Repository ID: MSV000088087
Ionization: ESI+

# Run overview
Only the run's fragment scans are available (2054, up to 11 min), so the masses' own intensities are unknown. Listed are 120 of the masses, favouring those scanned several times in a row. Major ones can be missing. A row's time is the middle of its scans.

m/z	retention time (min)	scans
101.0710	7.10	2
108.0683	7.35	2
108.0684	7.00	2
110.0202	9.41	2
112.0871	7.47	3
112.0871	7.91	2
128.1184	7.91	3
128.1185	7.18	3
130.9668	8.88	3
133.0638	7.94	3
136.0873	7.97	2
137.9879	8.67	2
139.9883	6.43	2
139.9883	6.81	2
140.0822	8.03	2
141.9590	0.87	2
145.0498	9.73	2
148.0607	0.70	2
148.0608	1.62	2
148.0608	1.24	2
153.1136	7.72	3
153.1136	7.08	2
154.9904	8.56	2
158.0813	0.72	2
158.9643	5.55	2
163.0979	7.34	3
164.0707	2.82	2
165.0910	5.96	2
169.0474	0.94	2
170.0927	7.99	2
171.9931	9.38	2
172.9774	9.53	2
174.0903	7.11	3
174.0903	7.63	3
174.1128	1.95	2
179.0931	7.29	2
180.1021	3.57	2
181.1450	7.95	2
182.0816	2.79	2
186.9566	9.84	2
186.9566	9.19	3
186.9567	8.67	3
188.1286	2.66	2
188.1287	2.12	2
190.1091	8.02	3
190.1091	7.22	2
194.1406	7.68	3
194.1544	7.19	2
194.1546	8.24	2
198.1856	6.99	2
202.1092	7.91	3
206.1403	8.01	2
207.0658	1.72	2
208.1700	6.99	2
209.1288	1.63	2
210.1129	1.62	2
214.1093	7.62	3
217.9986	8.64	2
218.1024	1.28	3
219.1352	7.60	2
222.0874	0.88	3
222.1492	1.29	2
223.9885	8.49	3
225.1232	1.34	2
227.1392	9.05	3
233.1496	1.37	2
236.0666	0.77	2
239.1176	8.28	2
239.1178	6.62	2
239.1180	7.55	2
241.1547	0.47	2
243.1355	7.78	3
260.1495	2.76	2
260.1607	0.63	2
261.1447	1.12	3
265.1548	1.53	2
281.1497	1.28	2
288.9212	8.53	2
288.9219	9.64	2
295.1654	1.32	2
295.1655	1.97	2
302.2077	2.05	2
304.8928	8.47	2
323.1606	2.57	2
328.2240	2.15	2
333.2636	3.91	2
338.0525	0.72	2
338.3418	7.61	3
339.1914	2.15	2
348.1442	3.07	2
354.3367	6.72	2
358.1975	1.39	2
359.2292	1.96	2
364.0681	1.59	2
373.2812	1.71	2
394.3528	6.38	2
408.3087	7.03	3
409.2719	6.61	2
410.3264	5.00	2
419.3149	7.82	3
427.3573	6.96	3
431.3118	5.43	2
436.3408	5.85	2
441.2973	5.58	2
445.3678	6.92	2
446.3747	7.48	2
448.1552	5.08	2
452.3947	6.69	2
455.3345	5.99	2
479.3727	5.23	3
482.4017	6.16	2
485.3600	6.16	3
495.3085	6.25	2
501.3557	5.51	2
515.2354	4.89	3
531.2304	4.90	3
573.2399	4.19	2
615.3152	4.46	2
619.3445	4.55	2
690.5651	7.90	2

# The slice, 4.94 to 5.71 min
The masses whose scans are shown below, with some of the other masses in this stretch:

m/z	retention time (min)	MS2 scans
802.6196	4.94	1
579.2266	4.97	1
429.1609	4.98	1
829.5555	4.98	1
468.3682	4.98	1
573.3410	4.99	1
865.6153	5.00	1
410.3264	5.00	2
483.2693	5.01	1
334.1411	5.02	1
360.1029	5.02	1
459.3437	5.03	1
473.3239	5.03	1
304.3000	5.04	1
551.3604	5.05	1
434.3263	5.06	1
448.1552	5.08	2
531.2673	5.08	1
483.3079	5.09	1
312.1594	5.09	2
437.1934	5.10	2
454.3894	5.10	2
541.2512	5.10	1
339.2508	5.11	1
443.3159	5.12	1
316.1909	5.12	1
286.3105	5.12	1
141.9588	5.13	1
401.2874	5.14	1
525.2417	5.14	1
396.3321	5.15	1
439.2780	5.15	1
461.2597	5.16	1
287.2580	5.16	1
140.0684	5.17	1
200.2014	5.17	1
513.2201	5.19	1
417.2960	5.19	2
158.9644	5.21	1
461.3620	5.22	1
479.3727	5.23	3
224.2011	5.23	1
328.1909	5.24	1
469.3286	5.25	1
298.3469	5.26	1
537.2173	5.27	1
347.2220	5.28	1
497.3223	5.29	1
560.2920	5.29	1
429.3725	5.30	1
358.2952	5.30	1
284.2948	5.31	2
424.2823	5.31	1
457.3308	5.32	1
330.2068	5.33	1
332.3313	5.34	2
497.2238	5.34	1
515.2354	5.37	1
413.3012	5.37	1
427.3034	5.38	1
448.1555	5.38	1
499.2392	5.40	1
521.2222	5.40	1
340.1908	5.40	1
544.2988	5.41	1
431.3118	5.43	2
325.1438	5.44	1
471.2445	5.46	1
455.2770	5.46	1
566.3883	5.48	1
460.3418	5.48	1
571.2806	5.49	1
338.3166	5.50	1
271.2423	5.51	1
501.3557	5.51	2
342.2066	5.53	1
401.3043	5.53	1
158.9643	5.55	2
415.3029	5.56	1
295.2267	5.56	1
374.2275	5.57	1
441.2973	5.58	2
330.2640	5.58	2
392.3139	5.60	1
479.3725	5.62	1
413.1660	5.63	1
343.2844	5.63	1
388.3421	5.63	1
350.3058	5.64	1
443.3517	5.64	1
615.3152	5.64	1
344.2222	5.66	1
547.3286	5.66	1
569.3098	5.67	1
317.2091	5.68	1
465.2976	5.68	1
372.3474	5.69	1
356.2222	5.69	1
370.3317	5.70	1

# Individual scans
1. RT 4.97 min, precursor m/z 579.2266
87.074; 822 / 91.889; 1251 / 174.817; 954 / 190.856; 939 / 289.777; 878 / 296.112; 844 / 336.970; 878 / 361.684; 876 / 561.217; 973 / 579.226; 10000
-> Ion formula C33H33FN2NaO5+; adduct and structure open. Another ion of the same compound would help confirm this.

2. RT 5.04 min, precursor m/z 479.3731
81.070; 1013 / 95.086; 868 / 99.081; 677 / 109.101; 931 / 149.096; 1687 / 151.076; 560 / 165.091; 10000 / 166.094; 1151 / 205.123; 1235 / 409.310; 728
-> Likely formula C29H50O5 ([M+H]+, ion C29H51O5+).
Assigned peaks:
  81.070 C6H9+
  95.086 C7H11+
  99.081 C6H11O+
  109.101 C8H13+
  149.096 C10H13O+
  151.076 C9H11O2+
  165.091 C10H13O2+
  205.123 C13H17O2+
  409.310 C28H41O2+

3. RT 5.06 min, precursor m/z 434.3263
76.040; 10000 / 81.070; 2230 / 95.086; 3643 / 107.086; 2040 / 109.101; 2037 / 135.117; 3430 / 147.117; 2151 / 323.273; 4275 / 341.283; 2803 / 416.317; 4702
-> Level 3: C26H43NO4 | [M+H]+ | Glycolithocholic acid or isomer | CC(CCC(=O)NCC(=O)O)C1CCC2C3CCC4CC(O)CCC4(C)C3CCC12C. Belongs to Lipids and lipid-like molecules / Steroids and steroid derivatives.
Assigned peaks:
  76.040 C2H6NO2+
  81.070 C6H9+
  95.086 C7H11+
  107.086 C8H11+
  109.101 C8H13+
  135.117 C10H15+
  147.117 C11H15+
  323.273 C24H35+
  341.283 C24H37O+ loss of C2H7NO3
  416.317 C26H42NO3+ loss of H2O

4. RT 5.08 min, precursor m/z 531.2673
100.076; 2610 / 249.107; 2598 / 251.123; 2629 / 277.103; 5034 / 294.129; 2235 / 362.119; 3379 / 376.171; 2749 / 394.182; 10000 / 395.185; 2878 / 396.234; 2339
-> Low-mass fragments fit 100.076 C5H10NO+. Formula: undetermined. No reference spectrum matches.

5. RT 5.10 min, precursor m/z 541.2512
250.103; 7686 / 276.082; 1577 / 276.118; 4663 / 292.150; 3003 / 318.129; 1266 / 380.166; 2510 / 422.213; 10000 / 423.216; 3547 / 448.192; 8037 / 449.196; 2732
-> Ion formula C33H34FN2O4+; adduct and structure open.
Assigned peaks:
  250.103 C17H13FN+
  276.118 C19H15FN+
  292.150 C20H19FN+

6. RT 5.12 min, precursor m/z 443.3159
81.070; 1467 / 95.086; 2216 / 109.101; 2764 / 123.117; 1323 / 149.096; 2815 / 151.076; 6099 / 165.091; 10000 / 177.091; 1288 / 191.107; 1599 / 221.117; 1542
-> Ion formula C28H43O4+; adduct and structure open. Class: Prenol lipids.
Assigned peaks:
  81.070 C6H9+
  95.086 C7H11+
  109.101 C8H13+
  123.117 C9H15+
  149.096 C10H13O+
  151.076 C9H11O2+
  165.091 C10H13O2+
  177.091 C11H13O2+
  191.107 C12H15O2+
  221.117 C13H17O3+

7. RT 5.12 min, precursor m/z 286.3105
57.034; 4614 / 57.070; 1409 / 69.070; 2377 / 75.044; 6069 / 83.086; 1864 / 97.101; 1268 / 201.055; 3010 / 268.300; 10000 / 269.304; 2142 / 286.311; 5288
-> Likely formula C18H39NO ([M+H]+, ion C18H40NO+).
Chance of each structure for C18H39NO [M+H]+:
  1-aminooctadecan-7-ol, CCCCCCCCCCCC(O)CCCCCCN: 21%
  18-aminooctadecan-7-ol, CCCCCCC(O)CCCCCCCCCCCN: 13%
  18-aminooctadecan-9-ol, CCCCCCCCC(O)CCCCCCCCCN: 11%
  1-aminooctadecan-9-ol, CCCCCCCCCC(O)CCCCCCCCN: 10%
  none of these: 45%
Assigned peaks:
  57.034 C3H5O+
  57.070 C4H9+
  69.070 C5H9+
  83.086 C6H11+
  97.101 C7H13+
  268.300 C18H38N+ loss of H2O
  286.311 C18H40NO+ (precursor)

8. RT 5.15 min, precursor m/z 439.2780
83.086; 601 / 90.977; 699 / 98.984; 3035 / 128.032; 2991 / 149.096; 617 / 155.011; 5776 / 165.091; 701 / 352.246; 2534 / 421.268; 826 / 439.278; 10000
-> Likely formula C21H40N2O6 ([M+Na]+, ion C21H40N2NaO6+).
Assigned peaks:
  83.086 C6H11+
  128.032 C3H7NNaO3+
  149.096 C10H13O+
  165.091 C10H13O2+
  352.246 C18H35NNaO4+ loss of C3H5NO2
  421.268 C21H38N2NaO5+ loss of H2O
  439.278 C21H40N2NaO6+ (precursor)

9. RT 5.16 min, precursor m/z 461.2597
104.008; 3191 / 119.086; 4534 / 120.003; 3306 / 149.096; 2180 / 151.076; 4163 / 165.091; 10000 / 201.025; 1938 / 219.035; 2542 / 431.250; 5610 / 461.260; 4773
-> Comes out with scan 8, and the two masses fit one molecule, C21H40N2O6, as [M+Na]+ there and [M+2Na-H]+ here. Without that clue: Mass differences fit CH2O to 431.250. Low-mass fragments fit 151.076 C9H11O2+, 149.096 C10H13O+, 119.086 C9H11+. Formula: undetermined. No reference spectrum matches.

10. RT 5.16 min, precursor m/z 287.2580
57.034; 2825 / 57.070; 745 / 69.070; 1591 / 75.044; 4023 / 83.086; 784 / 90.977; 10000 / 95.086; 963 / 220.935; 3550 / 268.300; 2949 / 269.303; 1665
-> Ion formula C17H35O3+; adduct and structure open. This scan alone may not settle the call. Much of the strong signal is not assigned to this ion.

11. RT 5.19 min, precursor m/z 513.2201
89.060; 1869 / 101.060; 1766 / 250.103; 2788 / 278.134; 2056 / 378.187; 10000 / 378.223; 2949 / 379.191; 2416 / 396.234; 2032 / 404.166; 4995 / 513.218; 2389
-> Low-mass fragments fit 101.060 C5H9O2+, 89.060 C4H9O2+. Commonly read as 89.060 (polyethylene glycol unit), though other structures fit. Formula: undetermined. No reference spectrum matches.

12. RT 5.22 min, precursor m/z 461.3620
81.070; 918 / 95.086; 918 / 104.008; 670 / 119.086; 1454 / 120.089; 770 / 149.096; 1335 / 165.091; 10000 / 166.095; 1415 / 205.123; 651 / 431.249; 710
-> Likely formula C29H48O4 ([M+H]+, ion C29H49O4+).
Chance of each structure for C29H48O4 [M+H]+:
  13'-carboxy-alpha-tocopherol, Cc1c(C)c2c(c(C)c1O)CCC(C)(CCCC(C)CCCC(C)CCCC(C)C(=O)O)O2: 55%
  none of these: 45%
Assigned peaks:
  81.070 C6H9+
  95.086 C7H11+
  119.086 C9H11+
  149.096 C10H13O+
  165.091 C10H13O2+
  205.123 C13H17O2+

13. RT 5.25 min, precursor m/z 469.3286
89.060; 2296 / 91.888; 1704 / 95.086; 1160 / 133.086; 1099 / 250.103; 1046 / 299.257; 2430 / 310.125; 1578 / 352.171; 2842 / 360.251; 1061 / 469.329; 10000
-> Low-mass fragments fit 133.086 C6H13O3+, 95.086 C7H11+, 89.060 C4H9O2+. Commonly read as 133.086 (polyethylene glycol unit), 89.060 (polyethylene glycol unit), though other structures fit. Formula: undetermined. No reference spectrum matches.

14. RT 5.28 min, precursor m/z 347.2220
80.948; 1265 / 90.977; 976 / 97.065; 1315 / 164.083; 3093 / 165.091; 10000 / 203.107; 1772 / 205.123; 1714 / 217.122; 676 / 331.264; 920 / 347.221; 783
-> Likely formula C21H30O4 ([M+H]+, ion C21H31O4+).
Chance of each structure for C21H30O4 [M+H]+:
  CCOC(=O)C(C)=CCCC1(C)CCc2c(C)c(O)c(C)c(C)c2O1: 30%
  7'-carboxy-alpha-tocotrienol, CC(=CCCC1(C)CCc2c(C)c(O)c(C)c(C)c2O1)CCC(=O)O: 18%
  CC(=O)Oc1c(C)c(C)c2c(c1C)CCC(C)(CCC1OC1(C)C)O2: 3%
  none of these: 49%
Assigned peaks:
  97.065 C6H9O+
  164.083 C10H12O2+•
  165.091 C10H13O2+ loss of C11H18O2
  203.107 C13H15O2+ loss of C8H16O2
  205.123 C13H17O2+ loss of C8H14O2
  217.122 C14H17O2+ loss of C7H14O2
  347.221 C21H31O4+ (precursor)

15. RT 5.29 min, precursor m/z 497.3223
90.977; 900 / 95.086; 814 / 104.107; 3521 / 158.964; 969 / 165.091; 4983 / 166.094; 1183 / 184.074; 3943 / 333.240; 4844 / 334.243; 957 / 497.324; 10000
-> Low-mass fragments fit 104.107 C5H14NO+, 95.086 C7H11+. Commonly read as 104.107 (choline), though other structures fit. Formula: undetermined. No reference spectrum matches.

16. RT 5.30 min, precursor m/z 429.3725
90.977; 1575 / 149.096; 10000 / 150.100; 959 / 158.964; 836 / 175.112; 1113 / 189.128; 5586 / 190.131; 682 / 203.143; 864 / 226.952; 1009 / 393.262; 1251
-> Ion formula C29H49O2+; adduct and structure open. Class: Prenol lipids.
Chance of each structure for C29H48O2 [M+H]+:
  CC(C)=CCCC(C)CCCC(C)CCCC1(C)CCc2c(C)c(O)c(C)c(C)c2O1: 9%
  Cc1cc(C)c2c(c1C)OC(C)(CCCC(C)CCCC(C)CCCC1(C)CO1)CC2 (in silico): 6%
  Cc1cc(C)c2c(c1C)OC(C)(CCCC(C)CCCC(C)CCCC(C)C=O)CC2 (in silico): 4%
  none of these: 81%
Assigned peaks:
  149.096 C10H13O+
  175.112 C12H15O+
  189.128 C13H17O+
  203.143 C14H19O+

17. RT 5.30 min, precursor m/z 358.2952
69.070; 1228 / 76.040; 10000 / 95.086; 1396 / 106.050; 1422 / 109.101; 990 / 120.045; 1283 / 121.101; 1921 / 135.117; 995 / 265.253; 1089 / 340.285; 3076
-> Ion formula C20H40NO4+; adduct and structure open.
Assigned peaks:
  69.070 C5H9+
  76.040 C2H6NO2+
  95.086 C7H11+
  106.050 C3H8NO3+
  109.101 C8H13+
  120.045 C7H6NO+
  121.101 C9H13+
  135.117 C10H15+
  265.253 C18H33O+ loss of C2H7NO3
  340.285 C20H38NO3+ loss of H2O

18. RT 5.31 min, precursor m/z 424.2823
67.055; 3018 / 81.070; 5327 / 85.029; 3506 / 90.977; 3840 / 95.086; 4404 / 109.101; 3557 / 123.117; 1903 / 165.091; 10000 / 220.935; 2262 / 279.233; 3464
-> Low-mass fragments fit 123.117 C9H15+, 109.101 C8H13+, 95.086 C7H11+, 85.029 C4H5O2+, 81.070 C6H9+, 67.055 C5H7+. Tentative formulas, best first: C20H43NO6P+, score 0.44. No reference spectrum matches.

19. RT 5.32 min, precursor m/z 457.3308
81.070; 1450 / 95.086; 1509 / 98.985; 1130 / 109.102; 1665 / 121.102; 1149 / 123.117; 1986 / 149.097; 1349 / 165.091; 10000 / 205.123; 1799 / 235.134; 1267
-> Likely formula C29H44O4 ([M+H]+, ion C29H45O4+). Class: Prenol lipids.
Chance of each structure for C29H44O4 [M+H]+:
  CC(=CCCC(C)=CCCC1(C)CCc2c(C)c(O)c(C)c(C)c2O1)CCC=C(CO)CO: 39%
  none of these: 61%
Assigned peaks:
  81.070 C6H9+
  95.086 C7H11+
  109.102 C8H13+
  121.102 C9H13+
  123.117 C9H15+
  149.097 C10H13O+
  165.091 C10H13O2+
  205.123 C13H17O2+
  235.134 C14H19O3+

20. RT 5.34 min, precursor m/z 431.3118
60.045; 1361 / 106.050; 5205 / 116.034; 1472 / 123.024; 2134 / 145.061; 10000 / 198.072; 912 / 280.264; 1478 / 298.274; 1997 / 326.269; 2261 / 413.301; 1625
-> Likely formula C22H42N2O6 ([M+H]+, ion C22H43N2O6+). Class: Carboxylic acids and derivatives.
Assigned peaks:
  60.045 C2H6NO+
  106.050 C3H8NO3+
  116.034 C4H6NO3+
  145.061 C5H9N2O3+
  280.264 C18H34NO+ loss of C4H9NO5
  298.274 C18H36NO2+ loss of C4H7NO4
  326.269 C19H36NO3+ loss of C3H7NO3
  413.301 C22H41N2O5+ loss of H2O

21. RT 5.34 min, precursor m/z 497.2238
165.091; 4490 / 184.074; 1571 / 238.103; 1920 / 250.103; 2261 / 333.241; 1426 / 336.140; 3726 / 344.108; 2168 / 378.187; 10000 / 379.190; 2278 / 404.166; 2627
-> Best ion formula, uncertain: C31H30FN2O3+. Another ion of the same compound would help confirm this.
Assigned peaks:
  165.091 C10H13O2+
  238.103 C16H13FN+
  250.103 C17H13FN+
  344.108 C22H15FNO2+ loss of C9H15NO

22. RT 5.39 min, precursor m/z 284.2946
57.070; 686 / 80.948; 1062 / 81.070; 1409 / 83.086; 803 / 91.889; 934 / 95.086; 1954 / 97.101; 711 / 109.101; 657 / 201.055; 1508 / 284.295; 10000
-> Ion formula C18H38NO+; adduct and structure open.
Assigned peaks:
  57.070 C4H9+
  81.070 C6H9+
  83.086 C6H11+
  95.086 C7H11+
  97.101 C7H13+ loss of C11H25NO
  109.101 C8H13+
  284.295 C18H38NO+ (precursor)

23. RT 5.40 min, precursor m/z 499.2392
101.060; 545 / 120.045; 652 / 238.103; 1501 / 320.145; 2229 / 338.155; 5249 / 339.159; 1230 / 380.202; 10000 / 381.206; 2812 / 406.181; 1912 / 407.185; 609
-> Likely CC(C)c1c(C(=O)Nc2ccccc2)c(-c2ccccc2)c(-c2ccc(F)cc2)n1CCCCC(=O)O (C31H31FN2O3, [M+H]+). Class: Pyrroles.
Chance of each structure for C31H31FN2O3 [M+H]+:
  CC(C)c1c(C(=O)Nc2ccccc2)c(-c2ccccc2)c(-c2ccc(F)cc2)n1CCCCC(=O)O: 74%
  none of these: 26%
Assigned peaks:
  101.060 C5H9O2+
  120.045 C7H6NO+
  238.103 C16H13FN+

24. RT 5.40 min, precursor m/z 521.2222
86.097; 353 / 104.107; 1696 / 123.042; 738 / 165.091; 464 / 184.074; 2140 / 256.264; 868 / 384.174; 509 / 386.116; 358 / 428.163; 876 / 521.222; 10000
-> Comes out with scan 23, and together they fit one molecule, C31H31FN2O3, as [M+H]+ there and [M+Na]+ here. Without that clue: Low-mass fragments fit 104.107 C5H14NO+, 86.097 C5H12N+. Commonly read as 104.107 (choline), though other structures fit. Formula: undetermined. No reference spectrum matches.

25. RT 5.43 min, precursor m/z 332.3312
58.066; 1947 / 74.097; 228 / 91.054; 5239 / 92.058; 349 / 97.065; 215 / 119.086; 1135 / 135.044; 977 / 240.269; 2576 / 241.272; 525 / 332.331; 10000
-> Benzyl-dimethyl-tetradecylammonium, CCCCCCCCCCCCCC[N+](C)(C)Cc1ccccc1 or a close isomer (C23H42N, [M]+). Class: Benzene and substituted derivatives.
Assigned peaks:
  58.066 C3H8N+
  74.097 C4H12N+
  91.054 C7H7+
  119.086 C9H11+
  240.269 C16H34N+ loss of C7H8
  332.331 C23H42N+ (precursor)

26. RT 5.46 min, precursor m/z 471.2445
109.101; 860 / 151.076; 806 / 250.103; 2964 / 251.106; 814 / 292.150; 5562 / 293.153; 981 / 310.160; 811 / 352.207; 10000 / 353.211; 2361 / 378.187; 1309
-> Tentatively CC(O)CCn1c(-c2ccc(F)cc2)c(-c2ccccc2)c(C(=O)Nc2ccccc2)c1C(C)C (C30H31FN2O2, [M+H]+).
Chance of each structure for C30H31FN2O2 [M+H]+:
  CC(O)CCn1c(-c2ccc(F)cc2)c(-c2ccccc2)c(C(=O)Nc2ccccc2)c1C(C)C: 62%
  none of these: 38%
Assigned peaks:
  109.101 C8H13+
  151.076 C9H11O2+
  250.103 C17H13FN+
  292.150 C20H19FN+ loss of C10H13NO2

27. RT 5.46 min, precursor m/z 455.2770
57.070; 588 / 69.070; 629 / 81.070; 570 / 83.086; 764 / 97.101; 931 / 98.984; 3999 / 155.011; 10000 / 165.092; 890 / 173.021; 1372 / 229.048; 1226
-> Ion formula C21H44O8P+; adduct and structure open. Class: Glycerophospholipids.
Assigned peaks:
  57.070 C4H9+
  69.070 C5H9+
  81.070 C6H9+
  83.086 C6H11+
  97.101 C7H13+
  98.984 H4O4P+
  155.011 C3H8O5P+
  165.092 C10H13O2+
  173.021 C3H10O6P+
  229.048 C6H14O7P+

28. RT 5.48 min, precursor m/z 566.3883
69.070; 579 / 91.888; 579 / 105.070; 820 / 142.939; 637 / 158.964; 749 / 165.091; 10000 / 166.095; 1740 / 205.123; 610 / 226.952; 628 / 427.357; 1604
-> Low-mass fragments fit 105.070 C8H9+, 69.070 C5H9+. Formula: undetermined. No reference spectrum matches.

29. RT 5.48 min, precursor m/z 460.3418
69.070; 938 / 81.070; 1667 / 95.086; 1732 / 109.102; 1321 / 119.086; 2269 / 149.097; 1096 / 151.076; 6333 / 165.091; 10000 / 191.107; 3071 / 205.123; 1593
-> [M+NH4]+ of C28H42O4; a weak lead is COc1cc(C)c2c(c1)CCC(C)(CCC=C(C)CCC=C(C)CCCC(C)C(=O)O)O2 or something close to it. Class: Prenol lipids.
Assigned peaks:
  69.070 C5H9+
  81.070 C6H9+
  95.086 C7H11+
  109.102 C8H13+
  119.086 C9H11+
  149.097 C10H13O+
  151.076 C9H11O2+
  165.091 C10H13O2+
  191.107 C12H15O2+
  205.123 C13H17O2+

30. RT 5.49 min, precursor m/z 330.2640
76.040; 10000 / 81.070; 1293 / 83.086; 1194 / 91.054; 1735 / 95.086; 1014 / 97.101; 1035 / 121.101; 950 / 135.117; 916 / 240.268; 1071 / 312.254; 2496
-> Level 3: C18H35NO4 | [M+H]+ | 3-hydroxyhexadecanoyl glycine or isomer | C(CCCCCCCCCCC)CC(O)CC(=O)NCC(=O)O Branching and double-bond position are not determined by this spectrum. Class: Organic acids and derivatives > Carboxylic acids and derivatives.
Assigned peaks:
  76.040 C2H6NO2+
  81.070 C6H9+
  83.086 C6H11+
  95.086 C7H11+
  97.101 C7H13+
  121.101 C9H13+
  135.117 C10H15+
  312.254 C18H34NO3+ loss of H2O

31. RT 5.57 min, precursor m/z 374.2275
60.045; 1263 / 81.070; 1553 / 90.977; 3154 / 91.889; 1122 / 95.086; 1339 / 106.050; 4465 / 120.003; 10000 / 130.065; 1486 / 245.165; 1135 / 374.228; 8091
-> Appears at about the same time as scan 30, and together they fit one molecule, C18H35NO4, as [M+H]+ there and [M+2Na-H]+ here. From this scan alone: Low-mass fragments fit 130.065 C9H8N+, 106.050 C3H8NO3+, 95.086 C7H11+, 81.070 C6H9+, 60.045 C2H6NO+. Formula: undetermined. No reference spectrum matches.

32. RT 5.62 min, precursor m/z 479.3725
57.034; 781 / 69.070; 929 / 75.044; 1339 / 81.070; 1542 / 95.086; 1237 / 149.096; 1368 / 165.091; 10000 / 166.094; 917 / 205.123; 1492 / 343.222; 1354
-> Likely formula C29H50O5 ([M+H]+, ion C29H51O5+). Class: Prenol lipids.
Assigned peaks:
  57.034 C3H5O+
  69.070 C5H9+
  75.044 C3H7O2+
  81.070 C6H9+
  95.086 C7H11+
  149.096 C10H13O+
  165.091 C10H13O2+
  205.123 C13H17O2+

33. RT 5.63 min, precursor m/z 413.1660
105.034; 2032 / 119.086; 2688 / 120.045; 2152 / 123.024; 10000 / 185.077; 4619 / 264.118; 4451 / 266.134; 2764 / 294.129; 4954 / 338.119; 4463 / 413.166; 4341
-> Low-mass fragments fit 119.086 C9H11+. Formula: undetermined. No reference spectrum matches.

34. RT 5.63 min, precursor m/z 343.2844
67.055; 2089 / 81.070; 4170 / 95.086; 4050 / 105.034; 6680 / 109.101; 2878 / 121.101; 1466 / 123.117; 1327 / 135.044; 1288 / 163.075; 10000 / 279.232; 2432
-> Ion formula C20H39O4+; adduct and structure open.
Assigned peaks:
  67.055 C5H7+
  81.070 C6H9+
  95.086 C7H11+
  105.034 C7H5O+
  109.101 C8H13+
  121.101 C9H13+
  123.117 C9H15+
  279.232 C18H31O2+

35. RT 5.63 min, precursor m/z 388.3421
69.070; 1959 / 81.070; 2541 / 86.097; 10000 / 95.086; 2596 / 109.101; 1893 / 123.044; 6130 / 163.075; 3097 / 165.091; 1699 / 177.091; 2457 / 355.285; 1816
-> Best ion formula, uncertain: C22H46NO4+.
Assigned peaks:
  69.070 C5H9+
  81.070 C6H9+
  86.097 C5H12N+
  95.086 C7H11+
  109.101 C8H13+
  123.044 C7H7O2+
  165.091 C10H13O2+

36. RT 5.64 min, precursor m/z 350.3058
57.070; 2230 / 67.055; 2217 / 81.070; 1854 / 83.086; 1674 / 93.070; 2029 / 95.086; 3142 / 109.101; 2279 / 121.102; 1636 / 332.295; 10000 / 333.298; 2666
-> Ion formula C22H40NO2+; adduct and structure open.
Assigned peaks:
  57.070 C4H9+
  67.055 C5H7+
  81.070 C6H9+
  83.086 C6H11+
  93.070 C7H9+
  95.086 C7H11+
  109.101 C8H13+
  121.102 C9H13+
  332.295 C22H38NO+ loss of H2O

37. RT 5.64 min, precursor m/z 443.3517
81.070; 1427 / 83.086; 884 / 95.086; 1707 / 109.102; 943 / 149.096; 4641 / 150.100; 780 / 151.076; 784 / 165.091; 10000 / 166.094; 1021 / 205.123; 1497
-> Appears at about the same time as scan 32, and the two masses fit one molecule, C29H50O5, as [M+H]+ there and [M+H-2H2O]+ here. So this ion is probably C29H47O3+.
Chance of each structure:
  CC(C)=CCCC(C)=CCCC(C)=CCCC(C)(O)CCc1c(C)c(O)c(C)c(C)c1O as [M+H]+: 12%
  CC(C)=CCCC(C)=CCCC(C)=CCCC(C)(O)CCc1c(C)c(C)c(O)c(O)c1C as [M+H]+: 10%
  13'-carboxy-alpha-tocopherol, Cc1c(C)c2c(c(C)c1O)CCC(C)(CCCC(C)CCCC(C)CCCC(C)C(=O)O)O2 as [M+H-H2O]+: 6%
  CCC(C)=CCCC(C)=CCCC(C)=CCC(C)(O)CCc1c(C)c(O)c(C)c(C)c1O as [M+H]+: 4%
  none of these: 68%
Assigned peaks:
  81.070 C6H9+
  83.086 C6H11+
  95.086 C7H11+
  109.102 C8H13+
  149.096 C10H13O+
  151.076 C9H11O2+
  165.091 C10H13O2+
  205.123 C13H17O2+

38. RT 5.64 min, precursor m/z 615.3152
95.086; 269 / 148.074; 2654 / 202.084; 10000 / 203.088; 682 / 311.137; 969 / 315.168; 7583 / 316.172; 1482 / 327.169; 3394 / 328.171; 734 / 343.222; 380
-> Likely formula C33H44N4O6 ([M+Na]+, ion C33H44N4NaO6+). Class: Tetrapyrroles and derivatives.
Chance of each structure for C33H44N4O6 [M+Na]+:
  C=CC1=C(C)C(Cc2[nH]c(CC3=C(CCC(=O)O)C(C)C(=CC4NC(=O)C(C)C4CC)N3)c(CCC(=O)O)c2C)NC1=O: 14%
  none of these: 86%
Assigned peaks:
  148.074 C7H11NNaO+
  202.084 C10H13NNaO2+
  311.137 C16H20N2NaO3+
  327.169 C17H24N2NaO3+

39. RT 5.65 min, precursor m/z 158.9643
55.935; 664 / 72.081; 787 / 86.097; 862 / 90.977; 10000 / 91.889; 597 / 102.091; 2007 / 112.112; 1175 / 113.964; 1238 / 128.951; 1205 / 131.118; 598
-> Likely salt cluster ion. This scan alone may not settle the call.

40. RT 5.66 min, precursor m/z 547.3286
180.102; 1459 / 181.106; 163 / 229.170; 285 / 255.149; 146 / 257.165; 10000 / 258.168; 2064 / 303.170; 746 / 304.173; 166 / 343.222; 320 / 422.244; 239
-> Tentative formulas, best first: C32H43N4O4+, score 0.13. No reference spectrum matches.

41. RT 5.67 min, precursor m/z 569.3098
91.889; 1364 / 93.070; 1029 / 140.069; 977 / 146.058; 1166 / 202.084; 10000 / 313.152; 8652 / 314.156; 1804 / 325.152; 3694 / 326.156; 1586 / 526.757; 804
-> Best ion formula, uncertain: C32H42N4NaO4+.
Assigned peaks:
  93.070 C7H9+
  140.069 C5H11NNaO2+
  146.058 C7H9NNaO+
  202.084 C10H13NNaO2+
  313.152 C16H22N2NaO3+
  325.152 C17H22N2NaO3+

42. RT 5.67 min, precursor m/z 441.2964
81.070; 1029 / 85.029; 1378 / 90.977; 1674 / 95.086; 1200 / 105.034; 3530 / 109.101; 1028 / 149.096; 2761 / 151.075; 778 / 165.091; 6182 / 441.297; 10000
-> Best ion formula, uncertain: C26H42NaO4+.
Chance of each structure for C26H42O4 [M+Na]+:
  11'-Carboxy-alpha-chromanol, Cc1c(C)c2c(c(C)c1O)CCC(C)(CCCC(C)CCCC(C)CCC(=O)O)O2: 28%
  Cc1c(C)c2c(c(C)c1OCOCO)CCC(C)(C=CCC(C)CCCC(C)C)O2: 11%
  none of these: 61%
Assigned peaks:
  81.070 C6H9+
  85.029 C4H5O2+
  95.086 C7H11+
  105.034 C7H5O+
  109.101 C8H13+
  149.096 C10H13O+
  151.075 C9H11O2+
  165.091 C10H13O2+
  441.297 C26H42NaO4+ (precursor)

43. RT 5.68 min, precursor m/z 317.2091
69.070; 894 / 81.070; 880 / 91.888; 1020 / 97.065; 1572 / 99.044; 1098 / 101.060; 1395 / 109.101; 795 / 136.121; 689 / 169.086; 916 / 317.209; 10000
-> Likely formula C18H30O3 ([M+Na]+, ion C18H30NaO3+). This scan alone may not settle the call.
Assigned peaks:
  69.070 C5H9+
  81.070 C6H9+
  97.065 C6H9O+
  99.044 C5H7O2+
  101.060 C5H9O2+
  109.101 C8H13+
  169.086 C9H13O3+ loss of C9H17Na
  317.209 C18H30NaO3+ (precursor)

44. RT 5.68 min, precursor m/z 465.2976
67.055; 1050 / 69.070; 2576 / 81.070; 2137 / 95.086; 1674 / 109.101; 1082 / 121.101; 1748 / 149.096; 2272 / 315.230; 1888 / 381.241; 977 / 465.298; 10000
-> Low-mass fragments fit 149.096 C10H13O+, 121.101 C9H13+, 109.101 C8H13+, 95.086 C7H11+, 81.070 C6H9+, 69.070 C5H9+, 67.055 C5H7+. Tentative formulas, best first: C28H42NaO4+, score 0.10. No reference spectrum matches.

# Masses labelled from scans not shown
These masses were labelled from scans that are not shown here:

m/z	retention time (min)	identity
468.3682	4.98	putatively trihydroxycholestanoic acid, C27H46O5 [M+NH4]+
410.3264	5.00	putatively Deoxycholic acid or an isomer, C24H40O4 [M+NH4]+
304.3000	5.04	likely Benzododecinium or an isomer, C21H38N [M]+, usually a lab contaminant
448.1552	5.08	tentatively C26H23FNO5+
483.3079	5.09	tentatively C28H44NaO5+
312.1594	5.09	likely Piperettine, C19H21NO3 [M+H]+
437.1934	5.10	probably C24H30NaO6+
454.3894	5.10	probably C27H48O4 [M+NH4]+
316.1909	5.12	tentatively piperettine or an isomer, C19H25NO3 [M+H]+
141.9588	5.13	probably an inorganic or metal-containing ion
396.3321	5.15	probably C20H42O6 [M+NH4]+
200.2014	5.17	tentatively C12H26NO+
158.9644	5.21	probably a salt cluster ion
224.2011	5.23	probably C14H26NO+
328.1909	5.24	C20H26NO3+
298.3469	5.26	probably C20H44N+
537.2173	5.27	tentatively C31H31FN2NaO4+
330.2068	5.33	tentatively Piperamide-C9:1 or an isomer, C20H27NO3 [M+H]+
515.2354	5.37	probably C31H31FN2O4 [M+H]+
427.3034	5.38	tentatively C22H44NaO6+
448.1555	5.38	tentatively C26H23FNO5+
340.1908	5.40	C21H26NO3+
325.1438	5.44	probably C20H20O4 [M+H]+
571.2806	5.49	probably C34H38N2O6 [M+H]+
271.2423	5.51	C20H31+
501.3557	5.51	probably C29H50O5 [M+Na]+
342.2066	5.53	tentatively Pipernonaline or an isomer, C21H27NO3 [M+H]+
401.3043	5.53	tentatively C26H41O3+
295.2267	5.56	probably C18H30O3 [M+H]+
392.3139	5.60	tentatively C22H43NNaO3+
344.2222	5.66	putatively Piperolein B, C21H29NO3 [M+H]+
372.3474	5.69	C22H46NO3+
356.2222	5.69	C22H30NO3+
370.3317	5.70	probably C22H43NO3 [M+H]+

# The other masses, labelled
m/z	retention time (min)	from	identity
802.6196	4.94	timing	probably [2M+NH4]+ of the molecule that gives 410.3264 (putatively Deoxycholic acid or an isomer)
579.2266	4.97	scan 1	probably C33H33FN2NaO5+
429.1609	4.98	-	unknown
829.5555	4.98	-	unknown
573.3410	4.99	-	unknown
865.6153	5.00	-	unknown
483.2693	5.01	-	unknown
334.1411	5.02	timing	probably [M+Na]+ of the molecule that gives 312.1594 (likely Piperettine)
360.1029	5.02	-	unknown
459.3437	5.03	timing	probably [M+Na]+ of the molecule that gives 454.3894 (C27H48O4)
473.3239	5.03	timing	probably [M+Na]+ of the molecule that gives 468.3682 (putatively trihydroxycholestanoic acid)
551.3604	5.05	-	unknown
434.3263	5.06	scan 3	tentatively Glycolithocholic acid or an isomer, C26H43NO4 [M+H]+
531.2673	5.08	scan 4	unknown
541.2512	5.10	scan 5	C33H34FN2O4+
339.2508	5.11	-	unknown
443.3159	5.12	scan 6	C28H43O4+
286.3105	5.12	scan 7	probably C18H39NO [M+H]+
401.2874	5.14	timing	probably [M+Na]+ of the molecule that gives 396.3321 (C20H42O6)
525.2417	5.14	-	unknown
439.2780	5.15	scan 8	probably C21H40N2O6 [M+Na]+
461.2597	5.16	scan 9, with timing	probably [M+2Na-H]+ of the molecule that gives 439.2780 (C21H40N2O6)
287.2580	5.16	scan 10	probably C17H35O3+ (the spectrum may be mixed)
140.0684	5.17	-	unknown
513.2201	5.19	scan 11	unknown
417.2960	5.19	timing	probably [M+H]+ of the molecule that gives 439.2780 (C21H40N2O6)
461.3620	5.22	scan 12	probably C29H48O4 [M+H]+
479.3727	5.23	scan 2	probably C29H50O5 [M+H]+
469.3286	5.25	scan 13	unknown
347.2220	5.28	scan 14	probably C21H30O4 [M+H]+
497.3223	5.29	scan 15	unknown
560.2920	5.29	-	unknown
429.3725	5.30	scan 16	C29H49O2+
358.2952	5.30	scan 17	C20H40NO4+
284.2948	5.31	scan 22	C18H38NO+
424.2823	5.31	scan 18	unknown
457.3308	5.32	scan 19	probably C29H44O4 [M+H]+
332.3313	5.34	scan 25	Benzyl-dimethyl-tetradecylammonium or an isomer, C23H42N [M]+, usually a lab contaminant
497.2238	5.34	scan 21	tentatively C31H30FN2O3+
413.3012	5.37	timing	probably [M+H-H2O]+ of the molecule that gives 431.3118 (C22H42N2O6)
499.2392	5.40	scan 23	likely CC(C)c1c(C(=O)Nc2ccccc2)c(-c2ccccc2)c(-c2ccc(F)cc2)n1CCCCC(=O)O, C31H31FN2O3 [M+H]+
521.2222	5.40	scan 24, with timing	probably [M+Na]+ of the molecule that gives 499.2392 (C31H31FN2O3)
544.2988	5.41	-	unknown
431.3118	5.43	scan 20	probably C22H42N2O6 [M+H]+
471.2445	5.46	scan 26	tentatively CC(O)CCn1c(-c2ccc(F)cc2)c(-c2ccccc2)c(C(=O)Nc2ccccc2)c1C(C)C, C30H31FN2O2 [M+H]+
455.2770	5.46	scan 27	C21H44O8P+
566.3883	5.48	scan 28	unknown
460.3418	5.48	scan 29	tentatively COc1cc(C)c2c(c1)CCC(C)(CCC=C(C)CCC=C(C)CCCC(C)C(=O)O)O2 or an isomer, C28H42O4 [M+NH4]+
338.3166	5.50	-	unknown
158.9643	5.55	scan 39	probably a salt cluster ion
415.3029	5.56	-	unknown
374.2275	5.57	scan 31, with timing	probably [M+2Na-H]+ of the molecule that gives 330.2640 (tentatively 3-hydroxyhexadecanoyl glycine or an isomer)
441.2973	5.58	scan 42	tentatively C26H42NaO4+
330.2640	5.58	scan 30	tentatively 3-hydroxyhexadecanoyl glycine or an isomer, C18H35NO4 [M+H]+
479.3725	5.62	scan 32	probably C29H50O5 [M+H]+
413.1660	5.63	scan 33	unknown
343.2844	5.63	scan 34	C20H39O4+
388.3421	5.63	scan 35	tentatively C22H46NO4+
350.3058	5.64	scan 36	C22H40NO2+
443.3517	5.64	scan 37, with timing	probably [M+H-2H2O]+ of the molecule that gives 479.3725 (C29H50O5)
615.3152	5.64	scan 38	probably C33H44N4O6 [M+Na]+
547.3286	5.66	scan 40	unknown
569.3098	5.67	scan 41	tentatively C32H42N4NaO4+
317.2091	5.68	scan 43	probably C18H30O3 [M+Na]+
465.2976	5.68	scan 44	unknown

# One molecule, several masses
- At 4.98 min, 2 masses probably come from one molecule, putatively trihydroxycholestanoic acid (C27H46O5): 468.3682 [M+NH4]+ and 473.3239 [M+Na]+.
- At 5.00 min, 2 masses probably come from one molecule, putatively Deoxycholic acid or an isomer (C24H40O4): 410.3264 [M+NH4]+ and 802.6196 [2M+NH4]+.
- At 5.09 min, 2 masses probably come from one molecule, likely Piperettine (C19H21NO3): 312.1594 [M+H]+ and 334.1411 [M+Na]+.
- At 5.10 min, 2 masses probably come from one molecule, C27H48O4: 454.3894 [M+NH4]+ and 459.3437 [M+Na]+.
- At 5.15 min, 2 masses probably come from one molecule, C20H42O6: 396.3321 [M+NH4]+ and 401.2874 [M+Na]+.
- At 5.15 min, 3 masses probably come from one molecule, C21H40N2O6: 439.2780 [M+Na]+, 417.2960 [M+H]+ and 461.2597 [M+2Na-H]+.
- At 5.40 min, 2 masses probably come from one molecule, likely CC(C)c1c(C(=O)Nc2ccccc2)c(-c2ccccc2)c(-c2ccc(F)cc2)n1CCCCC(=O)O (C31H31FN2O3): 499.2392 [M+H]+ and 521.2222 [M+Na]+.
- At 5.43 min, 2 masses probably come from one molecule, C22H42N2O6: 431.3118 [M+H]+ and 413.3012 [M+H-H2O]+.
- At 5.58 min, 2 masses probably come from one molecule, tentatively 3-hydroxyhexadecanoyl glycine or an isomer (C18H35NO4): 330.2640 [M+H]+ and 374.2275 [M+2Na-H]+.
- At 5.62 min, 2 masses probably come from one molecule, C29H50O5: 479.3725 [M+H]+ and 443.3517 [M+H-2H2O]+.